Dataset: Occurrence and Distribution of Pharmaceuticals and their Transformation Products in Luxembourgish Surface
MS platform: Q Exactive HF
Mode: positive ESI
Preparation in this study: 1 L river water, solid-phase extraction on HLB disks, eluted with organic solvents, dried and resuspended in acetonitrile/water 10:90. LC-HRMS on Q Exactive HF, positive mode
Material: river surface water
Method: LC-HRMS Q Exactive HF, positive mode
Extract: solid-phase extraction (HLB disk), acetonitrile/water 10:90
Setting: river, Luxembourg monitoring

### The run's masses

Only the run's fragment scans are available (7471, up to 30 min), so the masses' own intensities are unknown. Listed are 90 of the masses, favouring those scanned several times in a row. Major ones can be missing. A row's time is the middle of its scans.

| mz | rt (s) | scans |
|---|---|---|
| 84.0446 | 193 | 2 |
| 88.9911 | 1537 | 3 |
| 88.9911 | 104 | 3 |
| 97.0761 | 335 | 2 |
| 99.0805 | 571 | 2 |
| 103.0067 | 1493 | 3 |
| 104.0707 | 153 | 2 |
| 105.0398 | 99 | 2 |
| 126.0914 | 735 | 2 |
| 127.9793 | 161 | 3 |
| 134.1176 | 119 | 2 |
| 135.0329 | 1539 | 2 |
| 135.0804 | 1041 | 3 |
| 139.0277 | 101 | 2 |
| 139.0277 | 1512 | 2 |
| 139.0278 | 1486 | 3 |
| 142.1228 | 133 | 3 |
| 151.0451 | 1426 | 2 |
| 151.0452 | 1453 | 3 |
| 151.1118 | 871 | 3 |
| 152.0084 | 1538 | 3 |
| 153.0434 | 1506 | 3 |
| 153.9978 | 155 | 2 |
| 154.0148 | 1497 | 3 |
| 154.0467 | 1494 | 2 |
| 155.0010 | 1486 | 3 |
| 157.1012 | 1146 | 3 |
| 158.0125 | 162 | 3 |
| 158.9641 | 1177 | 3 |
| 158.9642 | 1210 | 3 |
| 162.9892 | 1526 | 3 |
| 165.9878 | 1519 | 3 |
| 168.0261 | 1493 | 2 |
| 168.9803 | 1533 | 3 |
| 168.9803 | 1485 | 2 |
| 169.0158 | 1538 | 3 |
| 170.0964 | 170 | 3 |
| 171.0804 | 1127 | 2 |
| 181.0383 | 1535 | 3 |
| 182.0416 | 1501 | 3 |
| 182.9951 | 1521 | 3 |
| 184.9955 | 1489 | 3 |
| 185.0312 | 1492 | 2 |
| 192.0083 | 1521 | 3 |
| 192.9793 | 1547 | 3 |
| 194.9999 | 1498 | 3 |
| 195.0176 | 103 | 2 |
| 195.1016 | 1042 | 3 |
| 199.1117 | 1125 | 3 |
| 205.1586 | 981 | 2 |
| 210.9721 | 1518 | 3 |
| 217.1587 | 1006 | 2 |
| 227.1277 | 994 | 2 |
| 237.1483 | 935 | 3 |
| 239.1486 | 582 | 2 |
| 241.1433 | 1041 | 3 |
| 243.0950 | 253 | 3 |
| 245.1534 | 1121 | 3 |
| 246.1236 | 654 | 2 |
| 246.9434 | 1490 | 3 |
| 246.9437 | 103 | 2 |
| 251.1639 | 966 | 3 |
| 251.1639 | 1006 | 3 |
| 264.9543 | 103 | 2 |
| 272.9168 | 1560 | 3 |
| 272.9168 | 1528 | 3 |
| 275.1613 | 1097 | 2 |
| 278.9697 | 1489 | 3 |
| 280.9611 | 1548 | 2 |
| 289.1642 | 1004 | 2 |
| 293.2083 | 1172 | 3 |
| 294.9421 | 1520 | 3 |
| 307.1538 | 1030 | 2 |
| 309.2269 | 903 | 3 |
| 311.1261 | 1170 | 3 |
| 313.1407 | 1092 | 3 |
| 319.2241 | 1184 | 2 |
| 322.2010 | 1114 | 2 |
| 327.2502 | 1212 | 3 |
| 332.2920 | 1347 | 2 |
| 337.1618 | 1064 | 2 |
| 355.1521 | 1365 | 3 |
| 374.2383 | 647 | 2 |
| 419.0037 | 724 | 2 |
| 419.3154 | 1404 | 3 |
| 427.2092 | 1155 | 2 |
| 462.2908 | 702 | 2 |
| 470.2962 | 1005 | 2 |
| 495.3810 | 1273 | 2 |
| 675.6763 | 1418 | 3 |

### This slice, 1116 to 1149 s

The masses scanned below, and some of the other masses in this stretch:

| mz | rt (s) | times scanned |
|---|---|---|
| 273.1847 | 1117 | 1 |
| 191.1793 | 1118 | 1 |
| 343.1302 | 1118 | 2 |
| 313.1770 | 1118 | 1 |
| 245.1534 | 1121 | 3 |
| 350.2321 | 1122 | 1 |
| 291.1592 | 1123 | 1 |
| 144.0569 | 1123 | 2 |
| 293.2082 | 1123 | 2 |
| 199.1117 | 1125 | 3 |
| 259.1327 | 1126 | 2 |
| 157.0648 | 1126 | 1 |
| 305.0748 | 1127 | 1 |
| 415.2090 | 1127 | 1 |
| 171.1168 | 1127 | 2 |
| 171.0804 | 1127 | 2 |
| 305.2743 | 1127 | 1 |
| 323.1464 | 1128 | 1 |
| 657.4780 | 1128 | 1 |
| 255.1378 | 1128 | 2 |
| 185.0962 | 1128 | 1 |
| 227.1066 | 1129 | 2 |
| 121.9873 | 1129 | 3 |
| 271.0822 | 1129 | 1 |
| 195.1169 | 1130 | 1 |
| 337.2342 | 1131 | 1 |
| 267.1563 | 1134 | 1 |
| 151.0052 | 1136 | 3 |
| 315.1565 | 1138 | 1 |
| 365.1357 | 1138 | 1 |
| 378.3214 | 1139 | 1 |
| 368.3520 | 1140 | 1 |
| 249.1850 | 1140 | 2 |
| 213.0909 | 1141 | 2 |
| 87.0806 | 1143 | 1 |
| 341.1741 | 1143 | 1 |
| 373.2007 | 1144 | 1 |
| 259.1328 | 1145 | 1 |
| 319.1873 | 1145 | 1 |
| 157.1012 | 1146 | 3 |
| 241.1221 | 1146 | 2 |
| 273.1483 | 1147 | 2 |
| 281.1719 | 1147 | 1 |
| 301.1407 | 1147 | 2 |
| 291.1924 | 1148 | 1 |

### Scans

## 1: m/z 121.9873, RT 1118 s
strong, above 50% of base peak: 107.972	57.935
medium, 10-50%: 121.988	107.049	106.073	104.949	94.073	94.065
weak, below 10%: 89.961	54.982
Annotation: Likely inorganic or metal-containing ion. A better scan would help confirm this.

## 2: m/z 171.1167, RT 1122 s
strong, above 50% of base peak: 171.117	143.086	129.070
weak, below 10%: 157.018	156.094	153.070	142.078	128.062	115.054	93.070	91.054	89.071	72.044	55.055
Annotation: Ion formula C13H15+; adduct and structure open.
Peak assignments: 91.054: C7H7+ | 129.070: C10H9+ | 143.086: C11H11+ | 171.117: C13H15+ (precursor)

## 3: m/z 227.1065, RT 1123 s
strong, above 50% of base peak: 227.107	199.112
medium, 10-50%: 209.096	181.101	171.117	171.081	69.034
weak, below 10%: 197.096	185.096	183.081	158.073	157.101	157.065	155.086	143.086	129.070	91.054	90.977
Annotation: Ion formula C15H15O2+; adduct and structure open.
Peak assignments: 69.034: C4H5O+ | 91.054: C7H7+ | 143.086: C11H11+ | 157.065: C11H9O+ | 157.101: C12H13+ | 171.081: C12H11O+ | 171.117: C13H15+ | 181.101: C14H13+ | 183.081: C13H11O+ | 197.096: C14H13O+ | 199.112: C14H15O+ | 209.096: C15H13O+ | 227.107: C15H15O2+ (precursor)

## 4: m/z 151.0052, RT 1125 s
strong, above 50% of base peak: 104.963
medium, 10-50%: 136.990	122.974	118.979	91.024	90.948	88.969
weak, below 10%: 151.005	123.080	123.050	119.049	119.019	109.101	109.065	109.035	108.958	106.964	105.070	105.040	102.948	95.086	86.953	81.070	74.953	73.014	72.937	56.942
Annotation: Likely iron adduct ion: FeC3H11O3+.

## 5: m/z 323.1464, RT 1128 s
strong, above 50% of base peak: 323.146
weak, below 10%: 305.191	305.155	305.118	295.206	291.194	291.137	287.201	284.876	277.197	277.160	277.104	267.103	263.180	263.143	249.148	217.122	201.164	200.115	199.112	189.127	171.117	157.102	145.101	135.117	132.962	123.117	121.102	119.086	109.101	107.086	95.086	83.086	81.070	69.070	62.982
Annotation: Ion C15H24NaO6+, likely [M+Na]+ of C15H24O6; structure open.
Peak assignments: 69.070: C5H9+ | 81.070: C6H9+ | 83.086: C6H11+ | 95.086: C7H11+ | 107.086: C8H11+ | 109.101: C8H13+ | 119.086: C9H11+ | 121.102: C9H13+ | 123.117: C9H15+ | 135.117: C10H15+ | 145.101: C11H13+ | 157.102: C12H13+ | 171.117: C13H15+ | 189.127: C13H17O+ | 199.112: C14H15O+ | 217.122: C14H17O2+ | 249.148: C15H21O3+ | 277.104: C13H18NaO5+ | 323.146: C15H24NaO6+ (precursor)

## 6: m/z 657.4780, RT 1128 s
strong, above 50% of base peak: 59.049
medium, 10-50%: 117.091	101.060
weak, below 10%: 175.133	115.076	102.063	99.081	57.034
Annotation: PPG (11), CC(O)COC(C)COC(C)COC(C)COC(C)COC(C)COC(C)COC(C)COC(C)COC(C)COC(C)CO; C33H68O12, [M+H]+. No standard was run. Likely class: Organooxygen compounds.
Peak assignments: 57.034: C3H5O+ | 59.049: C3H7O+ | 101.060: C5H9O2+ | 117.091: C6H13O2+
Ranked candidates for C33H68O12 [M+H]+: 0.92 PPG (11), CC(O)COC(C)COC(C)COC(C)COC(C)COC(C)COC(C)COC(C)COC(C)COC(C)COC(C)CO | 0.08 none of these

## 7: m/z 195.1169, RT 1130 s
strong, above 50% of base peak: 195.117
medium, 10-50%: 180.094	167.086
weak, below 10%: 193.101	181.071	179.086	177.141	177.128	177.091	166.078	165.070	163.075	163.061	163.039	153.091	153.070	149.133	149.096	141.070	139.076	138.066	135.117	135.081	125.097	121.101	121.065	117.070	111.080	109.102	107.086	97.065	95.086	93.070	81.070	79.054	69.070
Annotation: Ion formula C15H15+; adduct and structure open.
Peak assignments: 69.070: C5H9+ | 81.070: C6H9+ | 93.070: C7H9+ | 95.086: C7H11+ | 107.086: C8H11+ | 117.070: C9H9+ | 153.070: C12H9+ | 165.070: C13H9+ | 166.078: C13H10+• | 167.086: C13H11+ | 179.086: C14H11+ | 180.094: C14H12+• | 195.117: C15H15+ (precursor)

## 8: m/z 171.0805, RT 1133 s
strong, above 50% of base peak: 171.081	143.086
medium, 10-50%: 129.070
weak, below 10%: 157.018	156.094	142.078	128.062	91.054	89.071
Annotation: Ion formula C12H11O+; adduct and structure open.
Peak assignments: 91.054: C7H7+ | 129.070: C10H9+ | 143.086: C11H11+ | 171.081: C12H11O+ (precursor)

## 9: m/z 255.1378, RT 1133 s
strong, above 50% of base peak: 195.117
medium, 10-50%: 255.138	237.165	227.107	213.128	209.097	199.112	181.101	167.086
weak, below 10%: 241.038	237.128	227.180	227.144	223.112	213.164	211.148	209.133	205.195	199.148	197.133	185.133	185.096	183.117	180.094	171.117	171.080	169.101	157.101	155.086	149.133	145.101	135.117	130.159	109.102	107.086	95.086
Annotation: Ion formula C17H19O2+; adduct and structure open. Possibly formed in the source.
Peak assignments: 95.086: C7H11+ | 107.086: C8H11+ | 109.102: C8H13+ | 135.117: C10H15+ | 145.101: C11H13+ | 155.086: C12H11+ | 157.101: C12H13+ | 167.086: C13H11+ | 169.101: C13H13+ | 171.080: C12H11O+ | 171.117: C13H15+ | 181.101: C14H13+ | 183.117: C14H15+ | 185.096: C13H13O+ | 185.133: C14H17+ | 195.117: C15H15+ | 199.112: C14H15O+ | 199.148: C15H19+ | 209.097: C15H13O+ | 209.133: C16H17+ | 211.148: C16H19+ | 213.128: C15H17O+ | 223.112: C16H15O+ | 227.107: C15H15O2+ | 227.144: C16H19O+ | 237.128: C17H17O+ | 255.138: C17H19O2+ (precursor)

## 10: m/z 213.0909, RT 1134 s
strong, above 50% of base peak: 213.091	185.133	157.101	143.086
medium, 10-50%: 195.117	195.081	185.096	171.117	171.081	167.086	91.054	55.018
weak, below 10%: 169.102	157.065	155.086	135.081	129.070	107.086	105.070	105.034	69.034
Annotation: Ion formula C14H13O2+; adduct and structure open.
Peak assignments: 55.018: C3H3O+ | 91.054: C7H7+ | 105.034: C7H5O+ | 105.070: C8H9+ | 129.070: C10H9+ | 143.086: C11H11+ | 157.065: C11H9O+ | 157.101: C12H13+ | 167.086: C13H11+ | 171.081: C12H11O+ | 185.096: C13H13O+ | 195.081: C14H11O+ | 213.091: C14H13O2+ (precursor)

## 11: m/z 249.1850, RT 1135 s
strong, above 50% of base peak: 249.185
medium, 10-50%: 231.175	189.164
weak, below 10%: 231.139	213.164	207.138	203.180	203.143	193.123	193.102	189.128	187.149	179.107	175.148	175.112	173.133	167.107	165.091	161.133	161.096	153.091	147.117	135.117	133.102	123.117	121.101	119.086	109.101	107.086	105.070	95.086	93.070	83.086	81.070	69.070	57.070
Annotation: Ion formula C16H25O2+; adduct and structure open.
Peak assignments: 57.070: C4H9+ | 69.070: C5H9+ | 81.070: C6H9+ | 83.086: C6H11+ | 93.070: C7H9+ | 95.086: C7H11+ | 105.070: C8H9+ | 107.086: C8H11+ | 109.101: C8H13+ | 119.086: C9H11+ | 121.101: C9H13+ | 123.117: C9H15+ | 133.102: C10H13+ | 135.117: C10H15+ | 147.117: C11H15+ | 153.091: C9H13O2+ | 161.096: C11H13O+ | 161.133: C12H17+ | 165.091: C10H13O2+ | 167.107: C10H15O2+ | 173.133: C13H17+ | 175.112: C12H15O+ | 175.148: C13H19+ | 179.107: C11H15O2+ | 187.149: C14H19+ | 189.128: C13H17O+ | 189.164: C14H21+ | 193.123: C12H17O2+ | 203.143: C14H19O+ | 203.180: C15H23+ | 207.138: C13H19O2+ | 213.164: C16H21+ | 231.175: C16H23O+ | 249.185: C16H25O2+ (precursor)

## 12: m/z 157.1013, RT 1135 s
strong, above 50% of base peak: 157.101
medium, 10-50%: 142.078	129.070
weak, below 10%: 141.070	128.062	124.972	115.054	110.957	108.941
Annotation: Ion formula C12H13+; adduct and structure open.
Peak assignments: 115.054: C9H7+ | 129.070: C10H9+ | 142.078: C11H10+• | 157.101: C12H13+ (precursor)

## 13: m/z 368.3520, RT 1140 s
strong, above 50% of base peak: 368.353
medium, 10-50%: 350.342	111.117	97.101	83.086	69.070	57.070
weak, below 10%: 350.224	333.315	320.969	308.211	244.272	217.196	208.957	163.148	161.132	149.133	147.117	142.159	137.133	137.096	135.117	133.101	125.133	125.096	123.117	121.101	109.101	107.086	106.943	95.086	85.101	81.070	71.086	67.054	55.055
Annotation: Ion formula C23H46NO2+; adduct and structure open. Likely class: Fatty Acyls.
Peak assignments: 55.055: C4H7+ | 57.070: C4H9+ | 67.054: C5H7+ | 69.070: C5H9+ | 71.086: C5H11+ | 81.070: C6H9+ | 83.086: C6H11+ | 85.101: C6H13+ | 95.086: C7H11+ | 97.101: C7H13+ | 107.086: C8H11+ | 109.101: C8H13+ | 111.117: C8H15+ | 121.101: C9H13+ | 123.117: C9H15+ | 125.096: C8H13O+ | 125.133: C9H17+ | 133.101: C10H13+ | 135.117: C10H15+ | 137.096: C9H13O+ | 137.133: C10H17+ | 142.159: C9H20N+ | 147.117: C11H15+ | 149.133: C11H17+ | 161.132: C12H17+ | 163.148: C12H19+ | 333.315: C23H41O+ | 350.342: C23H44NO+ | 368.353: C23H46NO2+ (precursor)

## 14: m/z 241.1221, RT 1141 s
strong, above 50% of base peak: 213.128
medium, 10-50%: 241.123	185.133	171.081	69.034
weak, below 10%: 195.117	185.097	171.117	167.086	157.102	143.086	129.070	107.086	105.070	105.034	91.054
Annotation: Ion formula C16H17O2+; adduct and structure open.
Peak assignments: 69.034: C4H5O+ | 91.054: C7H7+ | 105.070: C8H9+ | 143.086: C11H11+ | 171.081: C12H11O+ | 171.117: C13H15+ | 185.133: C14H17+ | 195.117: C15H15+ | 213.128: C15H17O+ | 241.123: C16H17O2+ (precursor)

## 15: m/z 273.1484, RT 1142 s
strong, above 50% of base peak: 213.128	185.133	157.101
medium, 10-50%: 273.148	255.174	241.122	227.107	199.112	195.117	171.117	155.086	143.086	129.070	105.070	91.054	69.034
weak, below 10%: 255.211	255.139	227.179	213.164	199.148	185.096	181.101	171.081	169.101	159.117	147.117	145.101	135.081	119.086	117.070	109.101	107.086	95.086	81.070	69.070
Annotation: Ion formula C17H21O3+; adduct and structure open.
Peak assignments: 69.034: C4H5O+ | 91.054: C7H7+ | 95.086: C7H11+ | 105.070: C8H9+ | 107.086: C8H11+ | 117.070: C9H9+ | 129.070: C10H9+ | 135.081: C9H11O+ | 143.086: C11H11+ | 147.117: C11H15+ | 155.086: C12H11+ | 157.101: C12H13+ | 169.101: C13H13+ | 171.081: C12H11O+ | 171.117: C13H15+ | 181.101: C14H13+ | 185.133: C14H17+ | 195.117: C15H15+ | 199.112: C14H15O+ | 213.128: C15H17O+ | 227.107: C15H15O2+ | 241.122: C16H17O2+ | 255.139: C17H19O2+ | 273.148: C17H21O3+ (precursor)

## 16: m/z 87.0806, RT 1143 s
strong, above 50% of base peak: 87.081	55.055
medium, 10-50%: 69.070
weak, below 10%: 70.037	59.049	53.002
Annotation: Ion C5H11O+, likely [M+H]+ of C5H10O; structure open. Likely class: Organooxygen compounds.
Peak assignments: 55.055: C4H7+ | 69.070: C5H9+ | 87.081: C5H11O+ (precursor)
Ranked candidates for C5H10O [M+H]+: 0.06 Pentanal, CCCCC=O | 0.05 2-Pentanone, CCCC(C)=O | 0.05 Isovaleraldehyde, CC(C)CC=O | 0.84 none of these

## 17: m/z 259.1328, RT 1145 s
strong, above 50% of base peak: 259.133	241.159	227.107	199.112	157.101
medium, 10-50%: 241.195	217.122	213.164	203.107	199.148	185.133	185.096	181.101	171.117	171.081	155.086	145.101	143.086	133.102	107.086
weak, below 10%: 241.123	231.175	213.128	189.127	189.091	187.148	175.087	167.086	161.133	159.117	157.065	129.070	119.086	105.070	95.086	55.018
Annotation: Ion formula C16H19O3+; adduct and structure open.
Peak assignments: 55.018: C3H3O+ | 95.086: C7H11+ | 105.070: C8H9+ | 107.086: C8H11+ | 119.086: C9H11+ | 129.070: C10H9+ | 133.102: C10H13+ | 143.086: C11H11+ | 145.101: C11H13+ | 155.086: C12H11+ | 157.065: C11H9O+ | 157.101: C12H13+ | 159.117: C12H15+ | 161.133: C12H17+ | 167.086: C13H11+ | 171.081: C12H11O+ | 171.117: C13H15+ | 181.101: C14H13+ | 185.096: C13H13O+ | 185.133: C14H17+ | 187.148: C14H19+ | 189.091: C12H13O2+ | 189.127: C13H17O+ | 199.112: C14H15O+ | 203.107: C13H15O2+ | 213.128: C15H17O+ | 217.122: C14H17O2+ | 227.107: C15H15O2+ | 241.123: C16H17O2+ | 259.133: C16H19O3+ (precursor)

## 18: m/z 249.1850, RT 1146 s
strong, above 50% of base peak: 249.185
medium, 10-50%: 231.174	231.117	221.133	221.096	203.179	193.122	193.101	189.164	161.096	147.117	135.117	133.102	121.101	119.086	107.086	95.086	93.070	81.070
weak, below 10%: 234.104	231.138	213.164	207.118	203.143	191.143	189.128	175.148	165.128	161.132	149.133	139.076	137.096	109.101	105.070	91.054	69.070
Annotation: Ion formula C16H25O2+; adduct and structure open.
Peak assignments: 69.070: C5H9+ | 81.070: C6H9+ | 91.054: C7H7+ | 93.070: C7H9+ | 95.086: C7H11+ | 105.070: C8H9+ | 107.086: C8H11+ | 109.101: C8H13+ | 119.086: C9H11+ | 121.101: C9H13+ | 133.102: C10H13+ | 135.117: C10H15+ | 137.096: C9H13O+ | 139.076: C8H11O2+ | 147.117: C11H15+ | 149.133: C11H17+ | 161.096: C11H13O+ | 161.132: C12H17+ | 165.128: C11H17O+ | 175.148: C13H19+ | 189.128: C13H17O+ | 189.164: C14H21+ | 191.143: C13H19O+ | 193.122: C12H17O2+ | 203.143: C14H19O+ | 203.179: C15H23+ | 213.164: C16H21+ | 231.174: C16H23O+ | 249.185: C16H25O2+ (precursor)

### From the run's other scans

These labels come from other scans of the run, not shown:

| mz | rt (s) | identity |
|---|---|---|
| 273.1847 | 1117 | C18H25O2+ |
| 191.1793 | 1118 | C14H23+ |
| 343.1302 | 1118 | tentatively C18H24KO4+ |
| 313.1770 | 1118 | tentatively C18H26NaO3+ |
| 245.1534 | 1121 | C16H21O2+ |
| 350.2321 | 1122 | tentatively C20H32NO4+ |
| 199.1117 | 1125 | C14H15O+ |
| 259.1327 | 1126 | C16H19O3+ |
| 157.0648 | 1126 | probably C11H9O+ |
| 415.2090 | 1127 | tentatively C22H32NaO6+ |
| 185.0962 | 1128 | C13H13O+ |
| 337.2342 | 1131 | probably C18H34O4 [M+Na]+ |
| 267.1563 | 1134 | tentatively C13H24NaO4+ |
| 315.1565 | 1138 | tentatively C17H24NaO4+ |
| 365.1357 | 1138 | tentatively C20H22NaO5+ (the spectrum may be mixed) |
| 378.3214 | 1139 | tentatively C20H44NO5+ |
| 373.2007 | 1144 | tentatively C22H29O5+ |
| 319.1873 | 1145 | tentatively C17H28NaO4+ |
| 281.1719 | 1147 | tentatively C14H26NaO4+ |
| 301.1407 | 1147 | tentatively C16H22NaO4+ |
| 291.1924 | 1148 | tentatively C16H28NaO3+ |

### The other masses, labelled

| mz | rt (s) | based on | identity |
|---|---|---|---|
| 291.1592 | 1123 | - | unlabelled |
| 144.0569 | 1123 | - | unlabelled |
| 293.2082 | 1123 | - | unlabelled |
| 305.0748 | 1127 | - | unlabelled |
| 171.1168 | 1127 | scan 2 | C13H15+ |
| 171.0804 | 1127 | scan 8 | C12H11O+ |
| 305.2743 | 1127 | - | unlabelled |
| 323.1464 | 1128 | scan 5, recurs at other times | probably C15H24O6 [M+Na]+ (perhaps background, or a peak's tail) |
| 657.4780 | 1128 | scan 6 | PPG (11), C33H68O12 [M+H]+, usually a lab contaminant |
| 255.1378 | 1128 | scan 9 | C17H19O2+ |
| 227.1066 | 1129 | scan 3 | C15H15O2+ |
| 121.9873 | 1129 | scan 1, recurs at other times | probably an inorganic or metal-containing ion (perhaps background, or a peak's tail) |
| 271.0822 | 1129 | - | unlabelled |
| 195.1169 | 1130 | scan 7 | C15H15+ |
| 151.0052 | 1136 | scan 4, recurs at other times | probably an iron adduct ion (perhaps background, or a peak's tail) |
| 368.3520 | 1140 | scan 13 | C23H46NO2+ |
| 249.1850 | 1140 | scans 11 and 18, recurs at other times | C16H25O2+ (perhaps background, or a peak's tail) |
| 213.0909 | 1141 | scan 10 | C14H13O2+ |
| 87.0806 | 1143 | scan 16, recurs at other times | probably C5H10O [M+H]+ (perhaps background, or a peak's tail) |
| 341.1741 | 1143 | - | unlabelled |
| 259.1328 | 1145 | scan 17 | C16H19O3+ |
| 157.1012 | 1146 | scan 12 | C12H13+ |
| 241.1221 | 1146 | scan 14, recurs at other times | C16H17O2+ (perhaps background, or a peak's tail) |
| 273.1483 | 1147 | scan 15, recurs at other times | C17H21O3+ (perhaps background, or a peak's tail) |